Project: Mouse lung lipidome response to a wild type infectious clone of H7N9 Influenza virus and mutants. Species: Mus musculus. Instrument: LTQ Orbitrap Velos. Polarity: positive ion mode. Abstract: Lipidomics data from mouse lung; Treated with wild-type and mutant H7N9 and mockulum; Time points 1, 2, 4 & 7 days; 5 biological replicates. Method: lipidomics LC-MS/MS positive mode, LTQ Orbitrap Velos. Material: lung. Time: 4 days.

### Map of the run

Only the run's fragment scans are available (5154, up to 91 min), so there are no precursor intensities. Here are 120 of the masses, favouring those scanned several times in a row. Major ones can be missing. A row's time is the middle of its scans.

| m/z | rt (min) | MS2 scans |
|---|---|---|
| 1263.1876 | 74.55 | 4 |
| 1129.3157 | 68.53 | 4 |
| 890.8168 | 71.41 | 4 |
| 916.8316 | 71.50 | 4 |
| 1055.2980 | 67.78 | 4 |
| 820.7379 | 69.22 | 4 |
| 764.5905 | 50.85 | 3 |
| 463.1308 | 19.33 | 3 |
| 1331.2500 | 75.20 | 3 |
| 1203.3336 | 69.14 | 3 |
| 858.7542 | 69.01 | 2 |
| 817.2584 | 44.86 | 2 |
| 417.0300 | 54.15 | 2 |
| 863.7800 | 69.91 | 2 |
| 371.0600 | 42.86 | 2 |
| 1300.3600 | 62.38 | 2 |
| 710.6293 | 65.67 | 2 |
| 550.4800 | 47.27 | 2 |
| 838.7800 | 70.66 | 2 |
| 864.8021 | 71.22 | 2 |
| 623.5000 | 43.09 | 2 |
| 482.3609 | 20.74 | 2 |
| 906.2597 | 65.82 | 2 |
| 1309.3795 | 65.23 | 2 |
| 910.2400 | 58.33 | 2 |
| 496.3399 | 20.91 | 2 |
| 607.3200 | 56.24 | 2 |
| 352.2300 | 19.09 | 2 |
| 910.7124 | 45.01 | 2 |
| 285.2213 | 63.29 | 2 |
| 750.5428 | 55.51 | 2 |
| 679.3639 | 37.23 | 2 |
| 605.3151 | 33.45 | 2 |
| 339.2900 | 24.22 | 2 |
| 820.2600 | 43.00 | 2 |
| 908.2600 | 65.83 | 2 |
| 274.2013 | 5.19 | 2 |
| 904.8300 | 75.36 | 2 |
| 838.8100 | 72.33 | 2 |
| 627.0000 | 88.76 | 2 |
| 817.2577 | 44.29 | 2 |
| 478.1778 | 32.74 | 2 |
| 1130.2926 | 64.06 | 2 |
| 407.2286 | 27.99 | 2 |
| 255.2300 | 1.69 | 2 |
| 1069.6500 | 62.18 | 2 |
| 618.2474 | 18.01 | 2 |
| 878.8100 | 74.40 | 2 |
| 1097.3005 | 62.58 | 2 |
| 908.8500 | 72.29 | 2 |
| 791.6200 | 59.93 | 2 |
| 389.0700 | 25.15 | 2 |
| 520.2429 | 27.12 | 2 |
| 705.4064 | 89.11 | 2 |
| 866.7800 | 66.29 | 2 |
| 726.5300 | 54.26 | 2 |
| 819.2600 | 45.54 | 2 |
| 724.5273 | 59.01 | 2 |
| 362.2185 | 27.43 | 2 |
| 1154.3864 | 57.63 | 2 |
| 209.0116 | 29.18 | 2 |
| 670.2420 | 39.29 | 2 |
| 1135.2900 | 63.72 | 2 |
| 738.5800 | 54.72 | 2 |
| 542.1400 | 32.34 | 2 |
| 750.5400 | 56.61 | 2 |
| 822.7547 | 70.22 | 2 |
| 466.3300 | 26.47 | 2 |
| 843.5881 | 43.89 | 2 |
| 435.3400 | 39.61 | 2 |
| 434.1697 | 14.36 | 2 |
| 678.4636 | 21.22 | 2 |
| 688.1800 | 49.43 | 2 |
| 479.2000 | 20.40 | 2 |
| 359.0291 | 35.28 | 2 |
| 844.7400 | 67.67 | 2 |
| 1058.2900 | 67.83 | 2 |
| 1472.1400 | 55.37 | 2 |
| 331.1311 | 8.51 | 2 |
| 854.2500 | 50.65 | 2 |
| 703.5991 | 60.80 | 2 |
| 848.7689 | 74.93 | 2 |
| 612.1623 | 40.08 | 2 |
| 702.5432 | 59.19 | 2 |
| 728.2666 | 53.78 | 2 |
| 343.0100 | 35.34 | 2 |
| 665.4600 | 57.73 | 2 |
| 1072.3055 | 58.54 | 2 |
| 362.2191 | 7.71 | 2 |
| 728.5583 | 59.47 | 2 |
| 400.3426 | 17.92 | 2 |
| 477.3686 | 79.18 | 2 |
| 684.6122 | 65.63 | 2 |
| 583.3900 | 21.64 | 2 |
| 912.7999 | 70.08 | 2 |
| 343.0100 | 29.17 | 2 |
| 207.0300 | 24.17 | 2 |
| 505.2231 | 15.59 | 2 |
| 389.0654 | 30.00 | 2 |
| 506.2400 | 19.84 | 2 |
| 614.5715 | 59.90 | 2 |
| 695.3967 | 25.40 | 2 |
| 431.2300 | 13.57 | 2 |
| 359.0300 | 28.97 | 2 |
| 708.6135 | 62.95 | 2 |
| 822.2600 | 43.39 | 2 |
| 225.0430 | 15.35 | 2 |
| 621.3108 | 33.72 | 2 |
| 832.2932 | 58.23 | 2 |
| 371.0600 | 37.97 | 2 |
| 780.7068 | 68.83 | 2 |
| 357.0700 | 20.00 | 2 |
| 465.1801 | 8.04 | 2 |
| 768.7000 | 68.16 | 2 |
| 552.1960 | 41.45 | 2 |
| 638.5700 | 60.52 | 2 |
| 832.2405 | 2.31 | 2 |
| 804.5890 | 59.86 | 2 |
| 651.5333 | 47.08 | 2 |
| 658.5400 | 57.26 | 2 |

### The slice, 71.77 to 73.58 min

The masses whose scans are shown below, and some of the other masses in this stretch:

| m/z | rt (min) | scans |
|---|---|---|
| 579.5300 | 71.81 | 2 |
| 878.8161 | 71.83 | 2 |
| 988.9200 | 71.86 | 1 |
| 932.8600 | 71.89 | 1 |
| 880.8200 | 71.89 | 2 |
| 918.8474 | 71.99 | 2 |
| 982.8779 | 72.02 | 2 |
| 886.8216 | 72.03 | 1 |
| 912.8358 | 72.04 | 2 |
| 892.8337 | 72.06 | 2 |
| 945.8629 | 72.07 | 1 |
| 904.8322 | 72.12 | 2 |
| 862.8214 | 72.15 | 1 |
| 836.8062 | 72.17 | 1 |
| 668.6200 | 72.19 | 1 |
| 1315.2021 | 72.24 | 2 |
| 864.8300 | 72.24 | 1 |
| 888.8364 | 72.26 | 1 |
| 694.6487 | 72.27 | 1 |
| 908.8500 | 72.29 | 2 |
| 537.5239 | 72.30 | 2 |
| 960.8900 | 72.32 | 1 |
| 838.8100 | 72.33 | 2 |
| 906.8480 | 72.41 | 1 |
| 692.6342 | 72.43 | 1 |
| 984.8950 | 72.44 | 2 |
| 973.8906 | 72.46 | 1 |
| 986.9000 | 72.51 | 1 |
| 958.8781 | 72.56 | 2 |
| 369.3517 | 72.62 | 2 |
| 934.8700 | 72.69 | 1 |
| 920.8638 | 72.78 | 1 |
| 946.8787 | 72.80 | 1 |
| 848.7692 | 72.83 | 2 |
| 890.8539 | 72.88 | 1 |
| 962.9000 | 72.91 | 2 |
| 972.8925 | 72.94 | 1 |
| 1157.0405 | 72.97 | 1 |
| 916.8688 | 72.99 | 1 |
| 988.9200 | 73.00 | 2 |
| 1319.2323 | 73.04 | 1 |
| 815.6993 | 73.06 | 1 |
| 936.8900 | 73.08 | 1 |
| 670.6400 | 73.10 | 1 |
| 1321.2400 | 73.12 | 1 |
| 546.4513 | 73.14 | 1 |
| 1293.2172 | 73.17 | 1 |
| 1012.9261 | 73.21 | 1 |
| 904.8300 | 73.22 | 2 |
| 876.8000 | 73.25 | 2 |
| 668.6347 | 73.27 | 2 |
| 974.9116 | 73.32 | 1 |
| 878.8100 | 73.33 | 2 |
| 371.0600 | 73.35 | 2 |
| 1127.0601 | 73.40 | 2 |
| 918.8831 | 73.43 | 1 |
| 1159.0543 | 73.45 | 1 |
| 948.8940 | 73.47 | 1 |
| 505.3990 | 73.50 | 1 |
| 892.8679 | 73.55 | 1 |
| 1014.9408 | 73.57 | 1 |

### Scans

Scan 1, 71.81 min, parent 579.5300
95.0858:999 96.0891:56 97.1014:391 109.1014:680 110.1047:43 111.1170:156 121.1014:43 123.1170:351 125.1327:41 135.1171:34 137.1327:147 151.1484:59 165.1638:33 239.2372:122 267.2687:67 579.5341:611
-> By mass alone: 151.1484 C11H19+, 137.1327 C10H17+, 123.1170 C9H15+, 111.1170 C8H15+, 109.1014 C8H13+, 97.1014 C7H13+, 95.0858 C7H11+. Formula: undetermined. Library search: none.

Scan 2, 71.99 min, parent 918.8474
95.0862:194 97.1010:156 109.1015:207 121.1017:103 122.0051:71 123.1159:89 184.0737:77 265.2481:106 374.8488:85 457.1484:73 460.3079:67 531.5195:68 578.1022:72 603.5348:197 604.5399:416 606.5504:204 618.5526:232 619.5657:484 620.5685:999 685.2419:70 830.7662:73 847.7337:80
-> Level 3: TG 55:2 | C58H108O6 | [M+NH4]+. Sum composition; the individual chains are not resolved.
Peak formulas, by exact mass:
619.5657 C40H75O4+
603.5348 C39H71O4+
121.1017 C9H13+
109.1015 C8H13+
97.1010 C7H13+
95.0862 C7H11+

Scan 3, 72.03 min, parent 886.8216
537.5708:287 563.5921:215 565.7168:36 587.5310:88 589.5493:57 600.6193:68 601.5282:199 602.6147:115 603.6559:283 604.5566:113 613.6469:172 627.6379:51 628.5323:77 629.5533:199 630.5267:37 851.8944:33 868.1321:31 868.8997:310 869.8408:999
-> Tentative composition C57H108NO5+.

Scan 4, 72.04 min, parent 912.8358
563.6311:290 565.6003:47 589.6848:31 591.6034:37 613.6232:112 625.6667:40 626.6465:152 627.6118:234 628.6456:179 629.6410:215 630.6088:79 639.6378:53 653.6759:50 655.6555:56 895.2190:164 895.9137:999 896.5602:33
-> Tentative composition C59H110NO5+. A better scan would help confirm this.

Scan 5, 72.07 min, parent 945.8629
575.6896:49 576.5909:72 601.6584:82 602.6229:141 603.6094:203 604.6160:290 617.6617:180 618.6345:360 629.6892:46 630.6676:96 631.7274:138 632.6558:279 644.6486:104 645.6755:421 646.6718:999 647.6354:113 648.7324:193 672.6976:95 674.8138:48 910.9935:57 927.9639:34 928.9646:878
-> Tentative composition C59H113N2O6+. Another ion of the same compound would help confirm this. (p = 0.64).
Peak formulas, by exact mass:
647.6354 C43H83O3+
617.6617 C43H85O+
603.6094 C41H79O2+
602.6229 C41H80NO+

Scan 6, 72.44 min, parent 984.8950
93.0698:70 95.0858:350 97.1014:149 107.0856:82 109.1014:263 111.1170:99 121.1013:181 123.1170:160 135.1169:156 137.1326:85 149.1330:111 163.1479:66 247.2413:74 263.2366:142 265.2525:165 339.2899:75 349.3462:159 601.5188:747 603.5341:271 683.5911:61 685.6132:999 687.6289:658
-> Lipid: TG 60:4 (C63H114O6, [M+NH4]+).
Peak formulas, by exact mass:
687.6289 C45H83O4+
685.6132 C45H81O4+
603.5341 C39H71O4+
601.5188 C39H69O4+
349.3462 C24H45O+
339.2899 C21H39O3+
265.2525 C18H33O+
263.2366 C18H31O+
247.2413 C18H31+
163.1479 C12H19+
149.1330 C11H17+
137.1326 C10H17+
135.1169 C10H15+
123.1170 C9H15+
121.1013 C9H13+
111.1170 C8H15+
109.1014 C8H13+
107.0856 C8H11+
97.1014 C7H13+
95.0858 C7H11+
93.0698 C7H9+

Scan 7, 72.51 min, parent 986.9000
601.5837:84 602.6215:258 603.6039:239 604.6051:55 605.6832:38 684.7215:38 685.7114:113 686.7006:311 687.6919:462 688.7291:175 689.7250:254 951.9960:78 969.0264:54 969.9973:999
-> Ion formula C63H118NO6+; adduct and structure open. The selected precursor is its M+2 isotope peak.

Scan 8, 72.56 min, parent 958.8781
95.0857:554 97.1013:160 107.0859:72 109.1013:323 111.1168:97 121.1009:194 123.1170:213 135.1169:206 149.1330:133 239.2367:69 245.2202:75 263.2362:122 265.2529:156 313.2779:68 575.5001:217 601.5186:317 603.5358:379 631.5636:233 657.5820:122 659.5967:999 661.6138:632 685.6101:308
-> Level 3: TG 58:3 | C61H112O6 | [M+NH4]+.
Peak formulas, by exact mass:
685.6101 C45H81O4+
661.6138 C43H81O4+
659.5967 C43H79O4+
657.5820 C43H77O4+
631.5636 C41H75O4+
603.5358 C39H71O4+
601.5186 C39H69O4+
265.2529 C18H33O+
263.2362 C18H31O+
239.2367 C16H31O+
149.1330 C11H17+
135.1169 C10H15+
123.1170 C9H15+
121.1009 C9H13+
111.1168 C8H15+
109.1013 C8H13+
107.0859 C8H11+
97.1013 C7H13+
95.0857 C7H11+

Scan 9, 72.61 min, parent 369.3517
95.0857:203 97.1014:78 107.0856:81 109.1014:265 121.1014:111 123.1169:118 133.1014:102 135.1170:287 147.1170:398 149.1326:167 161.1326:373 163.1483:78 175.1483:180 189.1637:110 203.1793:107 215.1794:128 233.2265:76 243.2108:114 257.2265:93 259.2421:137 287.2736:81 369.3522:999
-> Ion formula C27H45+; adduct and structure open. (p = 1.00). Likely class: Steroids and steroid derivatives.
Peak formulas, by exact mass:
369.3522 precursor
287.2736 C21H35+ loss of C6H10
259.2421 C19H31+ loss of C8H14
257.2265 C19H29+ loss of C8H16
243.2108 C18H27+ loss of C9H18
233.2265 C17H29+ loss of C10H16
215.1794 C16H23+ loss of C11H22
203.1793 C15H23+ loss of C12H22
189.1637 C14H21+ loss of C13H24
175.1483 C13H19+ loss of C14H26
163.1483 C12H19+
161.1326 C12H17+
149.1326 C11H17+
147.1170 C11H15+
135.1170 C10H15+
133.1014 C10H13+
123.1169 C9H15+
121.1014 C9H13+
109.1014 C8H13+
107.0856 C8H11+
97.1014 C7H13+
95.0857 C7H11+

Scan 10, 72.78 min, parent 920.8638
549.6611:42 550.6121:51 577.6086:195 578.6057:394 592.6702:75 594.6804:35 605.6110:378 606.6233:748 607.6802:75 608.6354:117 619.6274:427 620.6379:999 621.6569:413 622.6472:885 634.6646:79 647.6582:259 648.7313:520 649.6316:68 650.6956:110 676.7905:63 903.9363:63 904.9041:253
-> Tentative composition C58H114NO6+. (p = 0.84). Likely class: Glycerolipids.
Peak formulas, by exact mass:
622.6472 C41H84NO2+
621.6569 C42H85O2+
620.6379 C41H82NO2+
608.6354 C40H82NO2+

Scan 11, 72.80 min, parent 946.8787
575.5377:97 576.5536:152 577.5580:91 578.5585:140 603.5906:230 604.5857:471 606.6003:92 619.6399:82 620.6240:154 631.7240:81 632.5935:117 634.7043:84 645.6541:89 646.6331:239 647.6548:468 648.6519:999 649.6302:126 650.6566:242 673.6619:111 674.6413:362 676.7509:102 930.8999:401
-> Tentative composition C60H116NO6+.

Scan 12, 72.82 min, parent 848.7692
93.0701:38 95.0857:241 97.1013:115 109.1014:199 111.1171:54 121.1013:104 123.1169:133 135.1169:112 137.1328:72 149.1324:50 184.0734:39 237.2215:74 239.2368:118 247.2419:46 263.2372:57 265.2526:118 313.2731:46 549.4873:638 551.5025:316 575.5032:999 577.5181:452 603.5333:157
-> Level 3: TG 50:2 | C53H98O6 | [M+NH4]+.
Peak formulas, by exact mass:
603.5333 C39H71O4+
577.5181 C37H69O4+
575.5032 C37H67O4+
551.5025 C35H67O4+
549.4873 C35H65O4+
313.2731 C19H37O3+
265.2526 C18H33O+
263.2372 C18H31O+
247.2419 C18H31+
239.2368 C16H31O+
237.2215 C16H29O+
149.1324 C11H17+
137.1328 C10H17+
135.1169 C10H15+
123.1169 C9H15+
121.1013 C9H13+
111.1171 C8H15+
109.1014 C8H13+
97.1013 C7H13+
95.0857 C7H11+

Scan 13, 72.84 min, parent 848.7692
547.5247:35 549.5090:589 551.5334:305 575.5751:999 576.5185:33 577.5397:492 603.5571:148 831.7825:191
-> Tentative composition C53H102NO6+.

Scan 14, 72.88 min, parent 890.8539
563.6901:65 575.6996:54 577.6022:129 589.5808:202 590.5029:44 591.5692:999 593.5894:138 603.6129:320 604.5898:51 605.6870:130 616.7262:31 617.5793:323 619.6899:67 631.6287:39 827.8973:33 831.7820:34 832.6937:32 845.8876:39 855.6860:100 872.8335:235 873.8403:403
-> Tentative composition C57H112NO5+.

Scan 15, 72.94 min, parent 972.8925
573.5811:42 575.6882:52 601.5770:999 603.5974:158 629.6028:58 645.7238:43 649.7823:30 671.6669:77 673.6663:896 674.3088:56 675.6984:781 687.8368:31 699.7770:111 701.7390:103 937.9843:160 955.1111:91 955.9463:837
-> Tentative composition C62H118NO6+. A better scan would help confirm this.

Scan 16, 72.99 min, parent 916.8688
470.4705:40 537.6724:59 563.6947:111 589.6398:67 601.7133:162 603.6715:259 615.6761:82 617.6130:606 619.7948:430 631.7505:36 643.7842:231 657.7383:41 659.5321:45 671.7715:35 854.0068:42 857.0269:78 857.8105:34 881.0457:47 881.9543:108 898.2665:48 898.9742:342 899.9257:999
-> Tentative composition C59H114NO5+. A better scan would help confirm this.

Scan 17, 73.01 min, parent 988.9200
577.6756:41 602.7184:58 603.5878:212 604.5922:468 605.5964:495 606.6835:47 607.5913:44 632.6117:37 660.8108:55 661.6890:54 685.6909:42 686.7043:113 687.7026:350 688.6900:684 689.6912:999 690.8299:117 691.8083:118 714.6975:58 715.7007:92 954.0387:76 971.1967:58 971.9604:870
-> Tentative composition C63H120NO6+. The selected precursor is its M+2 isotope peak.

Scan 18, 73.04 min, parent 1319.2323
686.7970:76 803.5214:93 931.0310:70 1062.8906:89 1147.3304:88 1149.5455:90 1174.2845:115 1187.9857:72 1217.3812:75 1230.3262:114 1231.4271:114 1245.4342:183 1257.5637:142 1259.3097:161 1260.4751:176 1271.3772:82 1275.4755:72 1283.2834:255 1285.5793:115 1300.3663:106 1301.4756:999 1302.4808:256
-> Tentative composition C90H160NO4+. Another ion of the same compound would help confirm this.

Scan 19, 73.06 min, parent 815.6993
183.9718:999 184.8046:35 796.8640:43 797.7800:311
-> Tentative composition C47H96N2O6P+. A better scan would help confirm this. Much of the strong signal is not assigned to this ion.

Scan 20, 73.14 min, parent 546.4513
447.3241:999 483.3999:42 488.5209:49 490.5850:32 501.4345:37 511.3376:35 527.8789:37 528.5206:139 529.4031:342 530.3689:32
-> Tentative composition C34H60NO4+. A better scan would help confirm this. Much of the strong signal is not assigned to this ion.

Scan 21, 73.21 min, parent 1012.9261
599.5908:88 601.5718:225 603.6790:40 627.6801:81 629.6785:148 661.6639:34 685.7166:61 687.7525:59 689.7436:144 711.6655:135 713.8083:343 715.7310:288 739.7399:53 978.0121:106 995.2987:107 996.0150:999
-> Tentative composition C65H122NO6+.

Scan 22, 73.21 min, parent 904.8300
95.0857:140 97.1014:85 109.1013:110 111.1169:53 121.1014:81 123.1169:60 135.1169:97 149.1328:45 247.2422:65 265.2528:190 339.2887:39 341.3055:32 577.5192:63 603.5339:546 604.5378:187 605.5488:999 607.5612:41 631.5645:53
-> Lipid: TG 54:2 (C57H106O6, [M+NH4]+). Only the total of carbons and double bonds is known.
Peak formulas, by exact mass:
631.5645 C41H75O4+
605.5488 C39H73O4+
603.5339 C39H71O4+
577.5192 C37H69O4+
265.2528 C18H33O+
247.2422 C18H31+
149.1328 C11H17+
135.1169 C10H15+
123.1169 C9H15+
121.1014 C9H13+
111.1169 C8H15+
109.1013 C8H13+
97.1014 C7H13+
95.0857 C7H11+

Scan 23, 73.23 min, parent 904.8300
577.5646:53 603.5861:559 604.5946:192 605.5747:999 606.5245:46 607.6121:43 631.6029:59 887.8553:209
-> Ion formula C57H110NO6+; adduct and structure open. (p = 0.96). Likely class: Glycerolipids. A better scan would help confirm this.
Peak formulas, by exact mass:
631.6029 C42H79O3+

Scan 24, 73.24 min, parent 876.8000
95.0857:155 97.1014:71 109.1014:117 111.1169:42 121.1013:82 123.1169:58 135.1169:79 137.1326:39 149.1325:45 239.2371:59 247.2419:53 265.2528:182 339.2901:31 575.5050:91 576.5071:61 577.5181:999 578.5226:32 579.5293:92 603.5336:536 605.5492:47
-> Level 3: TG 52:2 | C55H102O6 | [M+NH4]+.
Peak formulas, by exact mass:
605.5492 C39H73O4+
603.5336 C39H71O4+
577.5181 C37H69O4+
575.5050 C37H67O4+
265.2528 C18H33O+
247.2419 C18H31+
239.2371 C16H31O+
149.1325 C11H17+
135.1169 C10H15+
123.1169 C9H15+
121.1013 C9H13+
111.1169 C8H15+
109.1014 C8H13+
97.1014 C7H13+
95.0857 C7H11+

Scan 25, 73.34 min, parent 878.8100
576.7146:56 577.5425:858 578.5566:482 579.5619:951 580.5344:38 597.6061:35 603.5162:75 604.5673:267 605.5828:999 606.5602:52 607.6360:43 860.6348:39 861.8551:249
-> Tentative composition C55H106NO6+. The selected precursor is its M+2 isotope peak. (p = 0.78)

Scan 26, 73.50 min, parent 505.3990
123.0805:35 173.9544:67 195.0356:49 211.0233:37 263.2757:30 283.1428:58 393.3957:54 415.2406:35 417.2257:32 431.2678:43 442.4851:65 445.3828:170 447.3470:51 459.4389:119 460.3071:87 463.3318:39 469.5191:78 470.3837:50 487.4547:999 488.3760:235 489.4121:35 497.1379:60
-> Tentative composition C30H53N2O4+. A better scan would help confirm this.

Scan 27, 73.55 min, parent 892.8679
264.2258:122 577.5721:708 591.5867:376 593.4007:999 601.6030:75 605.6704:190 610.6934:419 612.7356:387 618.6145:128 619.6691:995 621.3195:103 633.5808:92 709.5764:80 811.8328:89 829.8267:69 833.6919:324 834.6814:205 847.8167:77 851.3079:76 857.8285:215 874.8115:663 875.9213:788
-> Tentative composition C57H114NO5+. A better scan would help confirm this.

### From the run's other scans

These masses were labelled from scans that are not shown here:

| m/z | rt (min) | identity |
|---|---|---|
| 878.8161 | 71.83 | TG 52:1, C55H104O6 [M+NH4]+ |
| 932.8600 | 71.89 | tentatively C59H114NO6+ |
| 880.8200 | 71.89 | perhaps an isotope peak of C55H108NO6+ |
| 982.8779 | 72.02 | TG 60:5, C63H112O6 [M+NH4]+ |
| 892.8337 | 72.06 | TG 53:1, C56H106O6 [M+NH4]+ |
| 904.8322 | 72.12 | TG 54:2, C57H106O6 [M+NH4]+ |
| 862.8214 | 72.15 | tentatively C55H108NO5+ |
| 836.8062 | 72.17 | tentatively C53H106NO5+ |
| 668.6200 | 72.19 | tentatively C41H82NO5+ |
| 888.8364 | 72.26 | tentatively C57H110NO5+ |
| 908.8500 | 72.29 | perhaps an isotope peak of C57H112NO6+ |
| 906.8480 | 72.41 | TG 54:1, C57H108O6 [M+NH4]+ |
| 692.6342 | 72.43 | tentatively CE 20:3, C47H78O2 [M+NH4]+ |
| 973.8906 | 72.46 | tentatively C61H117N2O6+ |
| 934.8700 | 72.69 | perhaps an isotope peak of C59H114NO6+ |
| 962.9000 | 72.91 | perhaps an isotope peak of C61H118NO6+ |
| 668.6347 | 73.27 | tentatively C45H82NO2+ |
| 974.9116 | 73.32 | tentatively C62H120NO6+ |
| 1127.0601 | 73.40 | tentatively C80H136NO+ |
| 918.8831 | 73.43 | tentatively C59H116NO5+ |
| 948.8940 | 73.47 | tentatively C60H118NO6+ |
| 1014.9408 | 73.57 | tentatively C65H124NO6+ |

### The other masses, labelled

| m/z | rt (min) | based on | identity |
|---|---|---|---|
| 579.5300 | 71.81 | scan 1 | unknown |
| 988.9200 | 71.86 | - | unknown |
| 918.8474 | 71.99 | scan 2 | TG 55:2, C58H108O6 [M+NH4]+ |
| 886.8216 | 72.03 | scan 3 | tentatively C57H108NO5+ |
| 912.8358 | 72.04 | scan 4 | tentatively C59H110NO5+ |
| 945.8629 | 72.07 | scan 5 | tentatively C59H113N2O6+ |
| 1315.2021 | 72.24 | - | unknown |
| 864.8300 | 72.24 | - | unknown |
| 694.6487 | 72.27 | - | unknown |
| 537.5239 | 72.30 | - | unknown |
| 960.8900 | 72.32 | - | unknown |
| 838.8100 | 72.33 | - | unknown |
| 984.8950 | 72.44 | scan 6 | TG 60:4, C63H114O6 [M+NH4]+ |
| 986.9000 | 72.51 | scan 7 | perhaps an isotope peak of C63H118NO6+ |
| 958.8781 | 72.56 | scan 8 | TG 58:3, C61H112O6 [M+NH4]+ |
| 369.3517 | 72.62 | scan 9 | C27H45+ |
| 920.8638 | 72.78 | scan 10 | tentatively C58H114NO6+ |
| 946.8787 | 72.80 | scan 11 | tentatively C60H116NO6+ |
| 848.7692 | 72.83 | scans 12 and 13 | TG 50:2, C53H98O6 [M+NH4]+ |
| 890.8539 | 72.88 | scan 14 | tentatively C57H112NO5+ |
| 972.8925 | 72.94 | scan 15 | tentatively C62H118NO6+ |
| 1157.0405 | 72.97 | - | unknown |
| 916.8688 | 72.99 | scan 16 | tentatively C59H114NO5+ |
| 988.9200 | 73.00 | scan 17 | perhaps an isotope peak of C63H120NO6+ |
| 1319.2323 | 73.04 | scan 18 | tentatively C90H160NO4+ |
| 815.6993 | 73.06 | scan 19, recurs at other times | tentatively C47H96N2O6P+ (the spectrum may be mixed) (perhaps background, or a peak's tail) |
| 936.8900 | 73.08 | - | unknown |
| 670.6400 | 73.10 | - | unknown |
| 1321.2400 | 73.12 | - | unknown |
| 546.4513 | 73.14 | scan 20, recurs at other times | tentatively C34H60NO4+ (the spectrum may be mixed) (perhaps background, or a peak's tail) |
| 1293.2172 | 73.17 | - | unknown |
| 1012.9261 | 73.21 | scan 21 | tentatively C65H122NO6+ |
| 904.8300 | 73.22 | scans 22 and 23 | TG 54:2, C57H106O6 [M+NH4]+ |
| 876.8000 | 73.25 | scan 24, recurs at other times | TG 52:2, C55H102O6 [M+NH4]+ (perhaps background, or a peak's tail) |
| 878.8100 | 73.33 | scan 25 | perhaps an isotope peak of C55H106NO6+ |
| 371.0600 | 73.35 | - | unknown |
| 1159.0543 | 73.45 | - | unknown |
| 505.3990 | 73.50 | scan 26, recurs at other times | tentatively C30H53N2O4+ (perhaps background, or a peak's tail) |
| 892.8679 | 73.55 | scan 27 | tentatively C57H114NO5+ |